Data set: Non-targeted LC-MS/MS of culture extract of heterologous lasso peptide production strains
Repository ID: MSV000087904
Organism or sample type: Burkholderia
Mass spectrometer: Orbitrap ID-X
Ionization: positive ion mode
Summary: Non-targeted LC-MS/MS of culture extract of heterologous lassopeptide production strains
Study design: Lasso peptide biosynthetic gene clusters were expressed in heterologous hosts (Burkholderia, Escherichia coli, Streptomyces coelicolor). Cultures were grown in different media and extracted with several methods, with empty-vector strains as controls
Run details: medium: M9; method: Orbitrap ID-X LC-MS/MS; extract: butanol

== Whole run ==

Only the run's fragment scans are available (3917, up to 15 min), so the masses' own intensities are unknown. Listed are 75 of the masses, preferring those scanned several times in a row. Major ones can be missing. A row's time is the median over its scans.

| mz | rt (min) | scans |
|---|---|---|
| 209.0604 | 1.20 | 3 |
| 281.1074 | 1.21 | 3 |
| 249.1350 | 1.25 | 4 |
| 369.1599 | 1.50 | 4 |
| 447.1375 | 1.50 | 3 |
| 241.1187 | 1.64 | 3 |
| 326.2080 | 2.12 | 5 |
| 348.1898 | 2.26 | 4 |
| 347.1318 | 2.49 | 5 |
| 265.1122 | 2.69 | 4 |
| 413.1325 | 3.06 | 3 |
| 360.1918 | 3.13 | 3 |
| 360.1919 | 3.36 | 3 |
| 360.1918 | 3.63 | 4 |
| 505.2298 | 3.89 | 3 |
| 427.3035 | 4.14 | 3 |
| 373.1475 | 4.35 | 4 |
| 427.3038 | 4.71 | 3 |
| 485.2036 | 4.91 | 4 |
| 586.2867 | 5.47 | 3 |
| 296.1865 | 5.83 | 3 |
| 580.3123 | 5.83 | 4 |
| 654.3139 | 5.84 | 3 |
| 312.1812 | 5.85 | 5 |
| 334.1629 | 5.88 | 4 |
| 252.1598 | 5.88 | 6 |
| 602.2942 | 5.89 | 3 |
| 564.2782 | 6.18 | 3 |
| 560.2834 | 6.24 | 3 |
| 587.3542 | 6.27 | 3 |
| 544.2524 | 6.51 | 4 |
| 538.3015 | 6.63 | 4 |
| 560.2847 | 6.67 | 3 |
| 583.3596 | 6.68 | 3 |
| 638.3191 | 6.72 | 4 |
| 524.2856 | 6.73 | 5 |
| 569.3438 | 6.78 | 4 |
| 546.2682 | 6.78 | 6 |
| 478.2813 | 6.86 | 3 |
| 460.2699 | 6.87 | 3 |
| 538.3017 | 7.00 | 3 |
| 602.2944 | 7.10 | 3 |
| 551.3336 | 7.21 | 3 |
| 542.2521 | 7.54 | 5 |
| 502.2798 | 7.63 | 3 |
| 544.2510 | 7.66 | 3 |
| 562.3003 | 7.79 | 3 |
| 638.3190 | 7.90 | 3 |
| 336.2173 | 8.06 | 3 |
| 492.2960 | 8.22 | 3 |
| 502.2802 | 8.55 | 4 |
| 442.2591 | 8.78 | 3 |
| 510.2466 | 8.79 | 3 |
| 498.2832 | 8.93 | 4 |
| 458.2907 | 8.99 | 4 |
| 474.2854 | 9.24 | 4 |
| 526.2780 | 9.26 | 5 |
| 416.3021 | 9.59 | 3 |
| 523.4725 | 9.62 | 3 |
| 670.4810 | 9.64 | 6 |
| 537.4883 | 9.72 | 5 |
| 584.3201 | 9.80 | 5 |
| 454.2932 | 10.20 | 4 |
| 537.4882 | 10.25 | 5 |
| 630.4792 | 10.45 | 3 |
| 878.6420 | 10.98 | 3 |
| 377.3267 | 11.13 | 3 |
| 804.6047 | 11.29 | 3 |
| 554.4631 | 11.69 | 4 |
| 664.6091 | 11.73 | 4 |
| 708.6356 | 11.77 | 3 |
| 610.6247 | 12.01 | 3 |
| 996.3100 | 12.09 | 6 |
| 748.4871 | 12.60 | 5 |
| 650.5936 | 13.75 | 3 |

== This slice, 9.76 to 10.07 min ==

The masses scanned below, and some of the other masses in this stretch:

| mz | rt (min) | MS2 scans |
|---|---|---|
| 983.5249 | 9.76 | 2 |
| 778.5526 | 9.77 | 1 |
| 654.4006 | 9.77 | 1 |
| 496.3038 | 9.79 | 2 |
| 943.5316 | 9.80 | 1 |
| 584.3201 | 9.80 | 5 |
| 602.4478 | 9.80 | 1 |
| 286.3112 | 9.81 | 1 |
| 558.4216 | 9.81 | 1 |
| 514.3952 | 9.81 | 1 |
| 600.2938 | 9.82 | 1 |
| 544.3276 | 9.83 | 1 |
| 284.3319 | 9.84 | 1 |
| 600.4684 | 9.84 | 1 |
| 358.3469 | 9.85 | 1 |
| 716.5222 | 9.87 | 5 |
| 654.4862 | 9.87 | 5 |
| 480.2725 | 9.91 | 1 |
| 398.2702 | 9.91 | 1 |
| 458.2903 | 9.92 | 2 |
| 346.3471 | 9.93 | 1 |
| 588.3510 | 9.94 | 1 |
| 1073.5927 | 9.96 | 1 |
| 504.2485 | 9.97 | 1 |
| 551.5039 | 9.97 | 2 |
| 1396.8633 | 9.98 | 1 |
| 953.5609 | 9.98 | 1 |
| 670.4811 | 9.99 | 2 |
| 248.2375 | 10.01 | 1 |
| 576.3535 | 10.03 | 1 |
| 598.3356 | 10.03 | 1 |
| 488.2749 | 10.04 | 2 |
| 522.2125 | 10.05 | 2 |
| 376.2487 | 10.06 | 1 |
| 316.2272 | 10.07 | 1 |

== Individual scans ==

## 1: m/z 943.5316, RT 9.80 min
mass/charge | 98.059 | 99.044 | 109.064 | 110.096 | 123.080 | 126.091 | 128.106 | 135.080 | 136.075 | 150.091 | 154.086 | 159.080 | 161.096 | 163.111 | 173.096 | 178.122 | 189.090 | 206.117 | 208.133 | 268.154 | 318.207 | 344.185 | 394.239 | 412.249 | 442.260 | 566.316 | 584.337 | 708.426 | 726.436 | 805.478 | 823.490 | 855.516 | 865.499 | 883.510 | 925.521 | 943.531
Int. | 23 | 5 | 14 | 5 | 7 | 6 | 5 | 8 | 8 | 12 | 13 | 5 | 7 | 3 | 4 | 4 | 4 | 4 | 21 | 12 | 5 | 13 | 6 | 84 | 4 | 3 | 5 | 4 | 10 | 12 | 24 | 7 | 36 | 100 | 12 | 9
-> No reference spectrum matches. No confident formula. Neutral losses: H2O to 925.521, C2H4O2 to 883.510. Fragments with one fitting formula: 110.096 C7H12N+.

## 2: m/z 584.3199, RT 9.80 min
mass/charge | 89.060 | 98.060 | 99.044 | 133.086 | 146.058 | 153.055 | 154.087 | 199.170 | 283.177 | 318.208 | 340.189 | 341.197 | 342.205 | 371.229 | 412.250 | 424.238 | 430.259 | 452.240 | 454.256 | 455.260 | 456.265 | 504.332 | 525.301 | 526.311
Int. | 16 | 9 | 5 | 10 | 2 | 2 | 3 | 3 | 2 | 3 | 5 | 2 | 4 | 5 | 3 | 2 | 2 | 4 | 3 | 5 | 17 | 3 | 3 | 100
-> Tentative composition C31H47NNaO8+.

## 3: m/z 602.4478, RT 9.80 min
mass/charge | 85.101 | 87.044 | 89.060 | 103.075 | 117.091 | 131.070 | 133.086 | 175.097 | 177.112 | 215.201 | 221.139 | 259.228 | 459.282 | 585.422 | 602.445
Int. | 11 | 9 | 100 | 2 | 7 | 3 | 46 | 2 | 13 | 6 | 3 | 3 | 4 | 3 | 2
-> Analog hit: Polidocanol | CCCCCCCCCCCCOCCOCCOCCOCCOCCOCCOCCOCCOCCO | [M+NH4]+ | delta +1.9793 | +O -CH2. So [M+NH4]+ of C29H60O11. Treat the relationship as a lead only.
Annotated peaks: 85.101: C6H13+ | 87.044: C4H7O2+ | 89.060: C4H9O2+ | 117.091: C6H13O2+ | 131.070: C6H11O3+ | 133.086: C6H13O3+ | 175.097: C8H15O4+ | 177.112: C8H17O4+ | 215.201: C13H27O2+ | 221.139: C10H21O5+ | 585.422: C29H61O11+ (NH3 lost) | 602.445: precursor

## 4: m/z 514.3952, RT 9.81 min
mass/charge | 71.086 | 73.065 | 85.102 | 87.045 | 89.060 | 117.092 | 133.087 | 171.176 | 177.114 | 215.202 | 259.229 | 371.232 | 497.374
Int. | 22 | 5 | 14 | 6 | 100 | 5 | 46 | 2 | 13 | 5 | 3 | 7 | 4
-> Ion C25H56NO9+, likely [M+NH4]+ of C25H52O9; structure open.
Possible structures for C25H52O9 [M+NH4]+ (probability): CCCCCCCCCOCCOCCOCCOCCOCCOCCOCCOCCO (46%) | CC(C)CCCCCCOCCOCCOCCOCCOCCOCCOCCOCCO (in silico) (3%) | other (51%)
Annotated peaks: 71.086: C5H11+ | 73.065: C4H9O+ | 85.102: C6H13+ | 87.045: C4H7O2+ | 89.060: C4H9O2+ | 117.092: C6H13O2+ | 133.087: C6H13O3+

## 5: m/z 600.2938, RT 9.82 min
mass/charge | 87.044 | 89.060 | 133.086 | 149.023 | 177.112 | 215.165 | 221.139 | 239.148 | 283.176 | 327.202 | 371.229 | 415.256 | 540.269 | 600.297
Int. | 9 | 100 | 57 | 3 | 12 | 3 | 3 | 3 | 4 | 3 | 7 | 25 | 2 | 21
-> Tentative composition C22H50NO15S+.
Annotated peaks: 87.044: C4H7O2+ | 89.060: C4H9O2+ | 133.086: C6H13O3+ | 177.112: C8H17O4+ | 371.229: C16H35O9+ | 415.256: C21H37NO7+•

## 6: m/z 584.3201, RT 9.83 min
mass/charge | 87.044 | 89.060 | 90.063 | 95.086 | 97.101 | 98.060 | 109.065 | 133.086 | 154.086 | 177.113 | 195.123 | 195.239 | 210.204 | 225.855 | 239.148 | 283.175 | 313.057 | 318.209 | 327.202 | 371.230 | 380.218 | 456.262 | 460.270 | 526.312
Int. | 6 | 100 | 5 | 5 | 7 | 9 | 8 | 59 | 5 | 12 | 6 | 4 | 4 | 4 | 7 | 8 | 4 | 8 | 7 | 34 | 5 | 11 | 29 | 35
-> Ion C31H47NNaO8+, likely [M+Na]+ of C31H47NO8; structure open. This scan alone may not settle the call.
Possible structures for C31H47NO8 [M+Na]+ (probability): CCCC(=O)CC1CC2(CO2)C(O)C(C=CC(C)=CCC2OC(C)C(NC(=O)C=CC(C)OC(C)=O)CC2C)O1 (10%) | other (90%)
Annotated peaks: 87.044: C4H7O2+ | 95.086: C7H11+ | 97.101: C7H13+ | 98.060: C5H8NO+ | 109.065: C7H9O+ | 154.086: C8H12NO2+ | 195.123: C8H19O5+ | 239.148: C10H23O6+ | 283.175: C12H27O7+ | 327.202: C14H31O8+ | 371.230: C19H33NO6+• | 460.270: C26H38NO6+ | 526.312: C29H45NNaO6+ (C2H2O2 lost)

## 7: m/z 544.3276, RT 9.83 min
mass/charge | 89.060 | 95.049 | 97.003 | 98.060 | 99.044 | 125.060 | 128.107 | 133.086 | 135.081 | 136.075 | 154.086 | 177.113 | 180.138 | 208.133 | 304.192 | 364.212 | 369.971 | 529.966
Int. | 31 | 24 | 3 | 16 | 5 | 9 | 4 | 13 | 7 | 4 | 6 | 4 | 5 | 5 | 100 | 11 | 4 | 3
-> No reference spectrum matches. No confident formula. Fragments with one fitting formula: 154.086 C8H12NO2+, 135.081 C9H11O+, 133.086 C6H13O3+, 125.060 C7H9O2+, 98.060 C5H8NO+, 95.049 C6H7O+, 89.060 C4H9O2+.

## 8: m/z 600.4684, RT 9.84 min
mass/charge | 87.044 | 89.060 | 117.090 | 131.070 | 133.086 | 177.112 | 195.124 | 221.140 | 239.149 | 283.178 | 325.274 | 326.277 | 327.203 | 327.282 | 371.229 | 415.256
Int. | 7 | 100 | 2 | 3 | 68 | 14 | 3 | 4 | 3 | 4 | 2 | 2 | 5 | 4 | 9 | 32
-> [M+NH4]+ of C30H62O10; probably Polidocanol, CCCCCCCCCCCCOCCOCCOCCOCCOCCOCCOCCOCCOCCO or a near isomer. Likely class: Organooxygen compounds.
Annotated peaks: 87.044: C4H7O2+ | 89.060: C4H9O2+ | 133.086: C6H13O3+ | 177.112: C8H17O4+ | 327.203: C14H31O8+ | 371.229: C16H35O9+

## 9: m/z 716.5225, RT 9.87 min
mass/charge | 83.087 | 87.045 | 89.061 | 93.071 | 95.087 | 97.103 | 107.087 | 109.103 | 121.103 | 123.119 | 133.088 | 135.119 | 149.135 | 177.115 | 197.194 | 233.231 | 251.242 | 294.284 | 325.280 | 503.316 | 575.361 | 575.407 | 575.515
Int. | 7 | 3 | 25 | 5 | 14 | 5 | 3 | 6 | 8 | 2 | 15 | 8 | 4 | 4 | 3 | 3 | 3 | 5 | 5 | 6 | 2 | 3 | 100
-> Ion C39H75NO8P+, likely [M+H]+ of C39H74NO8P; structure open.
Annotated peaks: 575.515: C34H72O4P+

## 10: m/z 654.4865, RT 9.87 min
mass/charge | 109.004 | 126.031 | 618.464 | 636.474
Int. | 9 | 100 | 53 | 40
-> Ion C37H69NO6P+, likely [M+H]+ of C37H68NO6P; structure open. Likely class: Prenol lipids.
Possible structures for C37H68NO6P [M+H]+ (probability): CC(CCC(O)C(O)C(O)COP(=O)(O)CCN)C1CCC2(C)C1CCC1(C)C2CCC2C3(C)CCCC(C)(C)C3CCC21C (in silico) (14%) | other (86%)
Annotated peaks: 109.004: C2H6O3P+ | 126.031: C2H9NO3P+ | 618.464: C37H65NO4P+ (2 H2O lost) | 636.474: C37H67NO5P+ (H2O lost)

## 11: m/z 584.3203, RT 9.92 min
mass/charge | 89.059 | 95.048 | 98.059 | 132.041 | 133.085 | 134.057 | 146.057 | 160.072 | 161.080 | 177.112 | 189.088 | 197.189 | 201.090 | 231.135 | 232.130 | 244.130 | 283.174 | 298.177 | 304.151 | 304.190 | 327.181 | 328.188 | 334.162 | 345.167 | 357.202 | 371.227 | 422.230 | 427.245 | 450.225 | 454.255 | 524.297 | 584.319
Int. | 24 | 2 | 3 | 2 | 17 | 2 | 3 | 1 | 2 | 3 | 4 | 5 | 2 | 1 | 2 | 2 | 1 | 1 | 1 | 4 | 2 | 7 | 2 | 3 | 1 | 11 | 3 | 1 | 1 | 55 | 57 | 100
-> [M+Na]+ of C31H47NO8; a weak lead is CCCC(=O)CC1CC2(CO2)C(O)C(C=CC(C)=CCC2OC(C)C(NC(=O)C=CC(C)OC(C)=O)CC2C)O1 or something close to it.
Possible structures for C31H47NO8 [M+Na]+ (probability): CCCC(=O)CC1CC2(CO2)C(O)C(C=CC(C)=CCC2OC(C)C(NC(=O)C=CC(C)OC(C)=O)CC2C)O1 (11%) | other (89%)
Annotated peaks: 98.059: C5H8NO+ | 146.057: C7H9NNaO+ | 189.088: C10H14NaO2+ | 197.189: C13H25O+ | 244.130: C13H19NNaO2+ | 304.190: C18H26NO3+ | 328.188: C18H27NNaO3+ | 345.167: C18H26NaO5+ | 422.230: C24H33NNaO4+ | 454.255: C25H37NNaO5+ | 524.297: C29H43NNaO6+ (C2H4O2 lost) | 584.319: precursor

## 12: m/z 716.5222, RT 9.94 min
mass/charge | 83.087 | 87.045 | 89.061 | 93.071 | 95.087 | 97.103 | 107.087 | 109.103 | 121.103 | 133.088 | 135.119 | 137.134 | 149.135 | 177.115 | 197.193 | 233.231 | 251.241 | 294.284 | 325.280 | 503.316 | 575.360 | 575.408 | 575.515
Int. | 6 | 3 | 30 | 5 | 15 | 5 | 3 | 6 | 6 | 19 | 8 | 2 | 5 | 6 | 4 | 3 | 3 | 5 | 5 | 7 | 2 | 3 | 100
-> Ion C39H75NO8P+, likely [M+H]+ of C39H74NO8P; structure open. Likely class: Glycerophospholipids.
Annotated peaks: 575.515: C34H72O4P+

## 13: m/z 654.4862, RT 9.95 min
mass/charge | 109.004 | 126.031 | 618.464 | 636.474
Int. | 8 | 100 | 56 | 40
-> Ion C37H69NO6P+, likely [M+H]+ of C37H68NO6P; structure open.
Possible structures for C37H68NO6P [M+H]+ (probability): CC(CCC(O)C(O)C(O)COP(=O)(O)CCN)C1CCC2(C)C1CCC1(C)C2CCC2C3(C)CCCC(C)(C)C3CCC21C (in silico) (14%) | other (86%)
Annotated peaks: 109.004: C2H6O3P+ | 126.031: C2H9NO3P+ | 618.464: C37H65NO4P+ (2 H2O lost) | 636.474: C37H67NO5P+ (H2O lost)

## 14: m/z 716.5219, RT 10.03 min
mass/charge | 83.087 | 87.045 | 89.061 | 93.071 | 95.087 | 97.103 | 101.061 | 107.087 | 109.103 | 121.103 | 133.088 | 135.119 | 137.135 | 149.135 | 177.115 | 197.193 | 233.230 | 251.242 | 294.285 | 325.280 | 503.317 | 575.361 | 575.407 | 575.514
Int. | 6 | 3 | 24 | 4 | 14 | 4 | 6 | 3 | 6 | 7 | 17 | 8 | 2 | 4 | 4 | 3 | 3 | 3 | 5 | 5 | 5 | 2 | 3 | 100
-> Ion C39H75NO8P+, likely [M+H]+ of C39H74NO8P; structure open. Likely class: Glycerophospholipids.
Annotated peaks: 575.514: C34H72O4P+

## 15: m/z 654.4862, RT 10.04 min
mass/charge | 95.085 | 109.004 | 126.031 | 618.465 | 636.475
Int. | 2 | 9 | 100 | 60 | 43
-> Ion C37H69NO6P+, likely [M+H]+ of C37H68NO6P; structure open. Likely class: Prenol lipids.
Possible structures for C37H68NO6P [M+H]+ (probability): CC(CCC(O)C(O)C(O)COP(=O)(O)CCN)C1CCC2(C)C1CCC1(C)C2CCC2C3(C)CCCC(C)(C)C3CCC21C (in silico) (14%) | other (86%)
Annotated peaks: 109.004: C2H6O3P+ | 126.031: C2H9NO3P+ | 618.465: C37H65NO4P+ (2 H2O lost) | 636.475: C37H67NO5P+ (H2O lost)

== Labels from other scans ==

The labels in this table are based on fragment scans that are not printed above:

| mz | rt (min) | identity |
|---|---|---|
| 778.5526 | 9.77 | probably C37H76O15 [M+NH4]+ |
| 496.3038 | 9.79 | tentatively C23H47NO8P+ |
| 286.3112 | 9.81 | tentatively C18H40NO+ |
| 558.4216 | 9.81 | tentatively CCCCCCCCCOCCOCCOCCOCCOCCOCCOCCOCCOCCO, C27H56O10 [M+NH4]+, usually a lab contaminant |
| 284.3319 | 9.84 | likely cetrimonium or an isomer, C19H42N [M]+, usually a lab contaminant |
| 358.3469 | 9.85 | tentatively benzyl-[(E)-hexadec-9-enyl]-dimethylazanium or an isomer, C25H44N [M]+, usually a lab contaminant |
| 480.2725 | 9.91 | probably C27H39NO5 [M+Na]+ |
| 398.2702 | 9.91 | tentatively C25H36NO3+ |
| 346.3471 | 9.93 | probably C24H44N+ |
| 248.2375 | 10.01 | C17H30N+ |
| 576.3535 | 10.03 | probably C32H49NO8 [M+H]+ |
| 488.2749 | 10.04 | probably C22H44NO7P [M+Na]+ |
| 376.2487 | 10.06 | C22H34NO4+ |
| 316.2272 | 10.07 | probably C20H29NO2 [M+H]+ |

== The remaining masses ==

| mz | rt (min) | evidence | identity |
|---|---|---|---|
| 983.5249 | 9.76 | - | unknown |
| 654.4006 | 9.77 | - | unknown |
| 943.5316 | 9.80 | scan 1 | unknown |
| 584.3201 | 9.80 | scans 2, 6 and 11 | tentatively CCCC(=O)CC1CC2(CO2)C(O)C(C=CC(C)=CCC2OC(C)C(NC(=O)C=CC(C)OC(C)=O)CC2C)O1 or an isomer, C31H47NO8 [M+Na]+ |
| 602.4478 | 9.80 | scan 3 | probably C29H60O11 [M+NH4]+ |
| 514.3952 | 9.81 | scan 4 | probably C25H52O9 [M+NH4]+ |
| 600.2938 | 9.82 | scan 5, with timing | tentatively C22H50NO15S+, though it may just be [M+K]+ of the molecule that gives 584.3201 (C31H47NO8) |
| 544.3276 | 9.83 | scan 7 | unknown |
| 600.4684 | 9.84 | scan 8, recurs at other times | likely Polidocanol or an isomer, C30H62O10 [M+NH4]+, usually a lab contaminant (perhaps background, or a peak's tail) |
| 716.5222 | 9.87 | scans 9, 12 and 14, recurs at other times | probably C39H74NO8P [M+H]+ (perhaps background, or a peak's tail) |
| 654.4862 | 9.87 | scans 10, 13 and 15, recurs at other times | probably C37H68NO6P [M+H]+ (perhaps background, or a peak's tail) |
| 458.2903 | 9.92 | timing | probably [M+H]+ of the molecule that gives 480.2725 (C27H39NO5) |
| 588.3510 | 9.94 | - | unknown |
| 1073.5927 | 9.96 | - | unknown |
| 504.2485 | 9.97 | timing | probably [M+K]+ of the molecule that gives 488.2749 (C22H44NO7P) |
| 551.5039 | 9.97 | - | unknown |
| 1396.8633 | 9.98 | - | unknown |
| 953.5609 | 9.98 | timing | probably [2M+Na]+ of the molecule that gives 488.2749 (C22H44NO7P) |
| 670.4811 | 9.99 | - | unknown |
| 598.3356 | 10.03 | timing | probably [M+Na]+ of the molecule that gives 576.3535 (C32H49NO8) |
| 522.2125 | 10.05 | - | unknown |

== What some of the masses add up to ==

- At 9.91 min, 2 masses probably come from one molecule, C27H39NO5: 480.2725 [M+Na]+ and 458.2903 [M+H]+.
- At 10.03 min, 2 masses probably come from one molecule, C32H49NO8: 576.3535 [M+H]+ and 598.3356 [M+Na]+.
- At 10.04 min, 3 masses probably come from one molecule, C22H44NO7P: 488.2749 [M+Na]+, 504.2485 [M+K]+ and 953.5609 [2M+Na]+.